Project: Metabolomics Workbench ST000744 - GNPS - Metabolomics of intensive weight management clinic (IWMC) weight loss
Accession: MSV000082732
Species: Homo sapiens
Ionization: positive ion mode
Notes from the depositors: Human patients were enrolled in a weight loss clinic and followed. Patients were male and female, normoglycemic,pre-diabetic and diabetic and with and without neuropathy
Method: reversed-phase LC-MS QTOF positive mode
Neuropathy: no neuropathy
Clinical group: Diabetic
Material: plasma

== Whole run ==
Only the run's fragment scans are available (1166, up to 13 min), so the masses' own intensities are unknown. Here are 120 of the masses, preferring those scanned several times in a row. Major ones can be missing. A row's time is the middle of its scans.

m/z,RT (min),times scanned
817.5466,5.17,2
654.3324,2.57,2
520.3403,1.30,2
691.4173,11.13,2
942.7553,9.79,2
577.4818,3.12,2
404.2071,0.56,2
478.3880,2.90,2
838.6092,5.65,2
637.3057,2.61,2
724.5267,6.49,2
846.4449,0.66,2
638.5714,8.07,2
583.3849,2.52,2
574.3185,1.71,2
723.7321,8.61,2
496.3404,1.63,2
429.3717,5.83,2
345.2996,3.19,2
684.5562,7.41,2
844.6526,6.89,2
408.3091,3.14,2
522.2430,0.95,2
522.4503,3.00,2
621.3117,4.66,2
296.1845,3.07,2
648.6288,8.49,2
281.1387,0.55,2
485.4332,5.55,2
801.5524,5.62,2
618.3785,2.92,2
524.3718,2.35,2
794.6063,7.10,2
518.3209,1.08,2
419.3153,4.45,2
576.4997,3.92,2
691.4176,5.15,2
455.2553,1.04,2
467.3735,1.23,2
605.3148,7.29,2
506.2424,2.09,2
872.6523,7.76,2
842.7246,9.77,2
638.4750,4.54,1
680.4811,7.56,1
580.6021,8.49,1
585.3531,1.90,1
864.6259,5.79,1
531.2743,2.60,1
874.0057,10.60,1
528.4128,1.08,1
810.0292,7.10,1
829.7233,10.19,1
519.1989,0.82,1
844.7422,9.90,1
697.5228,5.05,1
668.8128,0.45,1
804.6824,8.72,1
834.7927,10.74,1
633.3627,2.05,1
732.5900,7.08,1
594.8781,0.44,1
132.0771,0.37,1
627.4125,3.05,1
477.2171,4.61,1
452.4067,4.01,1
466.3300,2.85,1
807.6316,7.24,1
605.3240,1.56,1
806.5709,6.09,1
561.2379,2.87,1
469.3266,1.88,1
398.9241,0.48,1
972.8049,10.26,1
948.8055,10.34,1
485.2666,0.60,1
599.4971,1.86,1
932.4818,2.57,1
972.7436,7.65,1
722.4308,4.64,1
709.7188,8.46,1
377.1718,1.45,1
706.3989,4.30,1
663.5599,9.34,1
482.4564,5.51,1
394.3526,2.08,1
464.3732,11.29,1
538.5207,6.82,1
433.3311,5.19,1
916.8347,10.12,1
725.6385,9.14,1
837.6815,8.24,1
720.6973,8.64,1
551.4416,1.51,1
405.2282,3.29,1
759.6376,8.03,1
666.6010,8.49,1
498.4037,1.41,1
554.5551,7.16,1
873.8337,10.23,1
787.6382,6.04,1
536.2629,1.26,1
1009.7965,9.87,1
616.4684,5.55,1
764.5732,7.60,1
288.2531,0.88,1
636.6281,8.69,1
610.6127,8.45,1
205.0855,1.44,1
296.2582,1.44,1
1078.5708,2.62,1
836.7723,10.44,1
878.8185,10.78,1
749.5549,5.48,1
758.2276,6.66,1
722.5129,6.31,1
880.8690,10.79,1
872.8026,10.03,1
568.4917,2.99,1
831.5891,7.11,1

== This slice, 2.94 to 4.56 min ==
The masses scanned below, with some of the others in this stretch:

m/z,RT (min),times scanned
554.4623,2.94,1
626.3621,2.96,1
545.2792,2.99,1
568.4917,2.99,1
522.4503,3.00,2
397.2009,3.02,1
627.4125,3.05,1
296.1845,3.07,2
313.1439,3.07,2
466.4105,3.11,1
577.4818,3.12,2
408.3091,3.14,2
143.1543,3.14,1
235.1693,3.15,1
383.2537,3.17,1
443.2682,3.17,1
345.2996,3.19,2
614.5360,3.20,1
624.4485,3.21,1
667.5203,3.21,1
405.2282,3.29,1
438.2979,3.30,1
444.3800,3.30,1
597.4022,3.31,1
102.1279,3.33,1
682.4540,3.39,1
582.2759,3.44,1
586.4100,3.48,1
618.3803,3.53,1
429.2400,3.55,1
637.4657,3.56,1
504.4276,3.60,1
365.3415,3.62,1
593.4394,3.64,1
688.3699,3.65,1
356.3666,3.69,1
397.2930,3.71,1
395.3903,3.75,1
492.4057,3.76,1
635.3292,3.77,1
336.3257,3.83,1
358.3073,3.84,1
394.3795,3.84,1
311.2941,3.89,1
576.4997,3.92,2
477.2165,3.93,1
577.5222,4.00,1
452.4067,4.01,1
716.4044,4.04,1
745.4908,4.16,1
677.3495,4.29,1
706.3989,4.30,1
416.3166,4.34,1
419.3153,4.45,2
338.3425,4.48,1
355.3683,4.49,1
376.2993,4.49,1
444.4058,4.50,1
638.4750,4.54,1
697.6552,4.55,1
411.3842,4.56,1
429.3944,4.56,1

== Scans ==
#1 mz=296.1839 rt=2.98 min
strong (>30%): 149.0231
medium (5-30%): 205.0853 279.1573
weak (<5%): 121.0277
Likely Dibutyl phthalate, CCCCOC(=O)c1ccccc1C(=O)OCCCC or a close isomer (C16H22O4, [M+NH4]+). Confidence 0.90. Class: Benzene and substituted derivatives.
Peak assignments: m/z 149.0231 C8H5O3+
Possible structures for C16H22O4 [M+NH4]+ (probability): Dibutyl phthalate, CCCCOC(=O)c1ccccc1C(=O)OCCCC (45%); Diisobutyl phthalate, CC(C)COC(=O)c1ccccc1C(=O)OCC(C)C (3%); not listed (52%)

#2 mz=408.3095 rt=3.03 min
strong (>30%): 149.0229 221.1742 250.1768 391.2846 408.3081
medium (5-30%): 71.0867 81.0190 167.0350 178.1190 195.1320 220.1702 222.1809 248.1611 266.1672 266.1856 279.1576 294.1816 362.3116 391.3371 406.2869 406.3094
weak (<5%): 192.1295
C24H42NO4+; most likely C24H38O4 as [M+NH4]+. No structure assigned. Confidence 0.83. Class: Benzene and substituted derivatives.
Peak assignments: m/z 149.0229 C8H5O3+; m/z 167.0350 C8H7O4+; m/z 220.1702 C14H22NO+ (loss of C10H20O3); m/z 221.1742 C11H25O4+ (loss of C13H17N); m/z 279.1576 C16H23O4+ (loss of C8H19N); m/z 391.2846 C24H39O4+ (loss of NH3); m/z 408.3081 C24H42NO4+ precursor

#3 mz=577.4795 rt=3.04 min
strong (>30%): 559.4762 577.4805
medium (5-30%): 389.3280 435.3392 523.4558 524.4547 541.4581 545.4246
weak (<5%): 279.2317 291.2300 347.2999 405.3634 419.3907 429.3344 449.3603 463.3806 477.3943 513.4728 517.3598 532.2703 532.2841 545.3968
Composition C36H65O5+; not identified further. This scan alone may not settle the call.

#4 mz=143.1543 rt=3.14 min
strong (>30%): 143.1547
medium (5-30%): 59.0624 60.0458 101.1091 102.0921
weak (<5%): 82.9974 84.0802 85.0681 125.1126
Tentative composition C8H19N2+. The call may need more than this one scan.

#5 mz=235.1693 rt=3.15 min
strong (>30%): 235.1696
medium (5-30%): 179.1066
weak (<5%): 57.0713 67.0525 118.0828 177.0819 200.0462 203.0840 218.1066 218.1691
C15H23O2+; most likely C15H22O2 as [M+H]+. No structure assigned. Confidence 0.86.
Peak assignments: m/z 179.1066 C11H15O2+ (loss of C4H8); m/z 235.1696 C15H23O2+ precursor
Possible structures for C15H22O2 [M+H]+ (probability): butan-2-yl 4-tert-butylbenzoate, CCC(C)OC(=O)c1ccc(C(C)(C)C)cc1 (11%); 3,5-Ditert-butyl-4-hydroxybenzaldehyde, CC(C)(C)c1cc(C=O)cc(C(C)(C)C)c1O (7%); butyl 4-tert-butylbenzoate, CCCCOC(=O)c1ccc(C(C)(C)C)cc1 (4%); not listed (78%)

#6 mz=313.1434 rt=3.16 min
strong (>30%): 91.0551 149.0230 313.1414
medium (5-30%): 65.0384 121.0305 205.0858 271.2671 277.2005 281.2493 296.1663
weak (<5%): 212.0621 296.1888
Likely Benzyl butyl phthalate, CCCCOC(=O)c1ccccc1C(=O)OCc1ccccc1 or a close isomer (C19H20O4, [M+H]+). Confidence 0.79. Class: Benzene and substituted derivatives.
Peak assignments: m/z 65.0384 C5H5+; m/z 91.0551 C7H7+; m/z 149.0230 C8H5O3+ (loss of C11H16O); m/z 205.0858 C12H13O3+ (loss of C7H8O); m/z 313.1414 C19H21O4+ precursor
Possible structures for C19H20O4 [M+H]+ (probability): Benzyl butyl phthalate, CCCCOC(=O)c1ccccc1C(=O)OCc1ccccc1 (44%); not listed (56%)

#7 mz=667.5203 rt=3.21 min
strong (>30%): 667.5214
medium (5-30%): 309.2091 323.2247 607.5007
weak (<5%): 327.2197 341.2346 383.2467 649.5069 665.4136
Neutral losses: C2H4O2 to 607.5007. Ranked ion formulas (unconfirmed): C36H77O6P2+ 0.58; C45H67N2O2+ 0.11. The first would be C36H76O6P2 as [M+H]+. Under C36H77O6P2+: fragment formulas: 607.5007 C34H73O4P2+, 383.2467 C18H41O4P2+, 327.2197 C15H37O3P2+.

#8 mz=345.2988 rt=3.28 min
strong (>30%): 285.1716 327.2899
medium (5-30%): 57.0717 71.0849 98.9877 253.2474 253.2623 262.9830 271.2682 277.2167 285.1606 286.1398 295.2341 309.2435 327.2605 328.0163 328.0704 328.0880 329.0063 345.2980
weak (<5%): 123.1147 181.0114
Composition C20H41O4+; not identified further. This scan alone may not settle the call.

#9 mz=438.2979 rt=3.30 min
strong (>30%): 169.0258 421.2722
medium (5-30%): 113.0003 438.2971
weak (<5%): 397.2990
Neutral losses: NH3 to 421.2722. Ranked ion formulas (unconfirmed): C21H45NO6P+ 0.75; C26H41NNaO3+ 0.21. Under C21H45NO6P+: fragments: 421.2722 C21H42O6P+, 169.0258 C4H10O5P+, 113.0003 CH6O4P+.

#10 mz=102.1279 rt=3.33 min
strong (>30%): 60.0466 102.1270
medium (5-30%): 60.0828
Tentative composition C6H16N+.

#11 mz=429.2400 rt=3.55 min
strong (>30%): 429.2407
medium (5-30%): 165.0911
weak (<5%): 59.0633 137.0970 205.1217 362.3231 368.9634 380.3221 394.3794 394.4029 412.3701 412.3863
Low-mass fragments fit 137.0970 C9H13O+. Ranked ion formulas (unconfirmed): C22H38O6P+ 0.19; C24H33N2O5+ 0.12.

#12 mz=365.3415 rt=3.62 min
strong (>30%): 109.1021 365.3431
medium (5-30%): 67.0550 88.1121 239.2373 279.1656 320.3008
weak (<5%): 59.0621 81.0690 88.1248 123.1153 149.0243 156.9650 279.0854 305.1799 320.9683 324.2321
Tentative composition C24H45O2+. This ion alone may not settle the call. Confidence 0.68.
Peak assignments: m/z 67.0550 C5H7+; m/z 109.1021 C8H13+; m/z 239.2373 C16H31O+ (loss of C8H14O); m/z 365.3431 C24H45O2+ precursor

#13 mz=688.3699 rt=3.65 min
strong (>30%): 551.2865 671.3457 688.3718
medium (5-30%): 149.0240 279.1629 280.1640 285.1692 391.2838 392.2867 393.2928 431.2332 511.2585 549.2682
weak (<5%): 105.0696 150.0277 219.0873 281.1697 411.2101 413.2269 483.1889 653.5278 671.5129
Neutral losses: NH3 to 671.3457. Low-mass fragments fit 105.0696 C8H9+. Ranked ion formulas (unconfirmed): C41H49F3N3O3+ 0.09.

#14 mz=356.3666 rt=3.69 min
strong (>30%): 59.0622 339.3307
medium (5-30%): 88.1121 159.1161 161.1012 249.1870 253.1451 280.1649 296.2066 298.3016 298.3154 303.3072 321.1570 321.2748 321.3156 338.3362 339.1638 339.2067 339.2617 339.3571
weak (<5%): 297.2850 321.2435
Low-mass fragments fit 88.1121 C5H14N+.

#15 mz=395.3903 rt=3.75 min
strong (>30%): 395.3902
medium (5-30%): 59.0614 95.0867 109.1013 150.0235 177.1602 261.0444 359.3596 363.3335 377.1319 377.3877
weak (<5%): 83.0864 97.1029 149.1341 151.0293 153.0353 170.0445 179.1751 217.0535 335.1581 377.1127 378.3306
Tentative composition C26H51O2+. This scan alone may not settle the call.

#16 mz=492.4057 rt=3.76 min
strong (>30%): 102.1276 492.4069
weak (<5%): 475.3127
Tentative composition C30H54NO4+. Confidence 0.81.

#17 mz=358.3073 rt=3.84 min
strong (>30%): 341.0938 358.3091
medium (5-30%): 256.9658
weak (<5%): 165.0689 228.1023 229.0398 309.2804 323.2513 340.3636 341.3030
Composition C22H41NNaO+; not identified further. This ion alone may not settle the call.

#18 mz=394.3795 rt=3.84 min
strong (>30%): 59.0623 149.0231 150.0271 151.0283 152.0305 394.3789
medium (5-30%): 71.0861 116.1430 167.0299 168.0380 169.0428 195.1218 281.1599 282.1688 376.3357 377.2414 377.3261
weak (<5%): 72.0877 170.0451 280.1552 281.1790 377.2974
Low-mass fragments fit 116.1430 C7H18N+, 71.0861 C5H11+.

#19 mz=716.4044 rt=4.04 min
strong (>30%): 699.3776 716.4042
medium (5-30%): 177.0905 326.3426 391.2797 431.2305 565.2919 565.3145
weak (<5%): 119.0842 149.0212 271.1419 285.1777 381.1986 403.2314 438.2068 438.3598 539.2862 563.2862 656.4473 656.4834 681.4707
Neutral losses: NH3 to 699.3776. Ranked ion formulas (unconfirmed): C43H55N3NaO5+ 0.13.

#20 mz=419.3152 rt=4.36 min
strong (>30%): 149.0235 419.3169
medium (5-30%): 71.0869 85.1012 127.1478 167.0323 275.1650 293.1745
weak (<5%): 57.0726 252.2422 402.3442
Likely Diisononyl phthalate, CC(C)CCCCCCOC(=O)c1ccccc1C(=O)OCCCCCCC(C)C or a close isomer (C26H42O4, [M+H]+). Confidence 0.76. Class: Benzene and substituted derivatives.
Peak assignments: m/z 85.1012 C6H13+; m/z 127.1478 C9H19+; m/z 149.0235 C8H5O3+; m/z 275.1650 C17H23O3+ (loss of C9H20O); m/z 293.1745 C17H25O4+ (loss of C9H18); m/z 419.3169 C26H43O4+ precursor

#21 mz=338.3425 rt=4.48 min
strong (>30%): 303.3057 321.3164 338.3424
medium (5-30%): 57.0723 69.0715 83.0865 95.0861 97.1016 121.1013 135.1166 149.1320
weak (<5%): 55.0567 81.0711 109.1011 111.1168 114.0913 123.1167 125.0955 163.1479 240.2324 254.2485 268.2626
C22H43NO, seen as [M+H]+: FA 22:1 amide. Class: fatty acid amide.
Peak assignments: m/z 83.0865 C6H11+; m/z 95.0861 C7H11+; m/z 97.1016 C7H13+; m/z 109.1011 C8H13+; m/z 111.1168 C8H15+; m/z 114.0913 C6H12NO+; m/z 121.1013 C9H13+; m/z 123.1167 C9H15+; m/z 125.0955 C8H13O+; m/z 135.1166 C10H15+; m/z 149.1320 C11H17+; m/z 163.1479 C12H19+; m/z 240.2324 C15H30NO+ (loss of C7H14); m/z 254.2485 C16H32NO+ (loss of C6H12); m/z 303.3057 C22H39+ (loss of H2O + NH3); m/z 321.3164 C22H41O+ (loss of NH3); m/z 338.3424 C22H44NO+ precursor

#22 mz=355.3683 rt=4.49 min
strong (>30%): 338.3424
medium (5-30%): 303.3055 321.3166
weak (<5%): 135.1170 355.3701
Comes out with scan 21, and together they fit one molecule, C22H43NO, as [M+H]+ there and [M+NH4]+ here. So this ion is probably C22H47N2O+.
Peak assignments: m/z 338.3424 C22H44NO+ (loss of NH3); m/z 355.3701 C22H47N2O+ precursor

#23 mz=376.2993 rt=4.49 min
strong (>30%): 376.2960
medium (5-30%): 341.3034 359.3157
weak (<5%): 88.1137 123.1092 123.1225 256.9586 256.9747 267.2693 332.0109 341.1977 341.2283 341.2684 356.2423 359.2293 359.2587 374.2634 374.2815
Elutes with scan 21, and the two masses fit one molecule, C22H43NO, as [M+H]+ there and [M+K]+ here. The ion is then C22H43KNO+.

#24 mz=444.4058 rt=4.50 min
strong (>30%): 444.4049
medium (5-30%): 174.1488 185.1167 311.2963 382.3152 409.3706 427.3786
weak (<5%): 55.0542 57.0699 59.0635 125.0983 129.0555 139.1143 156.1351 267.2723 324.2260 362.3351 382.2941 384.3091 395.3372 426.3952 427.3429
Neutral losses: NH3 to 427.3786. Low-mass fragments fit 129.0555 C6H9O3+, 57.0699 C4H9+.

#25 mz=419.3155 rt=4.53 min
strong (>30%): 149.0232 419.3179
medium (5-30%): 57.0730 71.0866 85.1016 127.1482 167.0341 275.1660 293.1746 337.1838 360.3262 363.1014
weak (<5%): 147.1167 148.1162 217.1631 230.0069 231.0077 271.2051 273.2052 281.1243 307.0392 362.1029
Likely Diisononyl phthalate, CC(C)CCCCCCOC(=O)c1ccccc1C(=O)OCCCCCCC(C)C or a close isomer (C26H42O4, [M+H]+). Confidence 0.73. Class: Benzene and substituted derivatives.
Peak assignments: m/z 71.0866 C5H11+; m/z 85.1016 C6H13+; m/z 127.1482 C9H19+; m/z 147.1167 C11H15+; m/z 149.0232 C8H5O3+; m/z 167.0341 C8H7O4+; m/z 271.2051 C19H27O+ (loss of C7H16O3); m/z 275.1660 C17H23O3+ (loss of C9H20O); m/z 293.1746 C17H25O4+ (loss of C9H18); m/z 419.3179 C26H43O4+ precursor

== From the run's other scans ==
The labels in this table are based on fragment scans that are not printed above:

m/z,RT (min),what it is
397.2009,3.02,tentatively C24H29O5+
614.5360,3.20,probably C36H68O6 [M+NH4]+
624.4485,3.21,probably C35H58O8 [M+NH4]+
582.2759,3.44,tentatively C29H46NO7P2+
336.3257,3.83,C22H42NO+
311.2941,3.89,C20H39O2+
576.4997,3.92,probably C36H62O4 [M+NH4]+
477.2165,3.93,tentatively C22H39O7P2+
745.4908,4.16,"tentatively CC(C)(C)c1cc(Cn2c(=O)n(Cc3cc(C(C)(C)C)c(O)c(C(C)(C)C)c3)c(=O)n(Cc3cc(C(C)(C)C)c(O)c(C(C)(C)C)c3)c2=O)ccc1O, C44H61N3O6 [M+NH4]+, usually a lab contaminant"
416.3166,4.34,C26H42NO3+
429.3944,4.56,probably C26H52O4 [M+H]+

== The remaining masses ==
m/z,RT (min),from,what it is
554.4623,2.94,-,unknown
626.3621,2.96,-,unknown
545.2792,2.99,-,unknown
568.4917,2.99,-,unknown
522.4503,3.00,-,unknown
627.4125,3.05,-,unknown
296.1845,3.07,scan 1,"likely Dibutyl phthalate or an isomer, C16H22O4 [M+NH4]+, usually a lab contaminant"
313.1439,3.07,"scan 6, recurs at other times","likely Benzyl butyl phthalate or an isomer, C19H20O4 [M+H]+, usually a lab contaminant (perhaps background, or a peak's tail)"
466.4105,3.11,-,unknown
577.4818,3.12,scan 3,probably C36H65O5+
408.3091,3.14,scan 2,probably C24H38O4 [M+NH4]+
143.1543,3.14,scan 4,tentatively C8H19N2+
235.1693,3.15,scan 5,probably C15H22O2 [M+H]+
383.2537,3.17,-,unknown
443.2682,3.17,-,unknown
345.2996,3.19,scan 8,probably C20H41O4+
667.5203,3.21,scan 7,unknown
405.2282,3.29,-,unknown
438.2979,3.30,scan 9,unknown
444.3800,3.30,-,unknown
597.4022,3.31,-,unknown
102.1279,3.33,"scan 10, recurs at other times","tentatively C6H16N+ (perhaps background, or a peak's tail)"
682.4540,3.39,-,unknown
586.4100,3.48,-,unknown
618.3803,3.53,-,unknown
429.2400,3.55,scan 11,unknown
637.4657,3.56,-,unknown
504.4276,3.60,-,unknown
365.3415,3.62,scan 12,tentatively C24H45O2+
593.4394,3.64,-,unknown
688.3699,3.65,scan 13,unknown
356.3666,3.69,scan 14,unknown
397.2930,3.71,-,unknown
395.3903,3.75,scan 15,tentatively C26H51O2+
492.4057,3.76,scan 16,tentatively C30H54NO4+
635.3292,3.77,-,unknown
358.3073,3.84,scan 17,probably C22H41NNaO+
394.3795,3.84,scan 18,unknown
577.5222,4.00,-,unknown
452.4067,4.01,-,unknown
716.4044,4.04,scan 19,unknown
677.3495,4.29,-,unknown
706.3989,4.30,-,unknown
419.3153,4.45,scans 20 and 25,"likely Diisononyl phthalate or an isomer, C26H42O4 [M+H]+, usually a lab contaminant"
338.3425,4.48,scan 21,"putatively FA 22:1 amide, C22H43NO [M+H]+, usually a lab contaminant"
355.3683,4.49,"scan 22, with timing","probably [M+NH4]+ of the molecule that gives 338.3425 (putatively FA 22:1 amide), usually a lab contaminant"
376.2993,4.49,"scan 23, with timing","probably [M+K]+ of the molecule that gives 338.3425 (putatively FA 22:1 amide), usually a lab contaminant"
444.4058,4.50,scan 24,unknown
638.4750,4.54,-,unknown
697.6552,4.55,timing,"probably [2M+Na]+ of the molecule that gives 338.3425 (putatively FA 22:1 amide), usually a lab contaminant"
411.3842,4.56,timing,probably [M+H-H2O]+ of the molecule that gives 429.3944 (C26H52O4)

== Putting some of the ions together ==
- At 4.48 min, 4 masses probably come from one molecule, putatively FA 22:1 amide (C22H43NO), usually a lab contaminant: 338.3425 [M+H]+, 355.3683 [M+NH4]+, 376.2993 [M+K]+ and 697.6552 [2M+Na]+.
- At 4.56 min, 2 masses probably come from one molecule, C26H52O4: 429.3944 [M+H]+ and 411.3842 [M+H-H2O]+.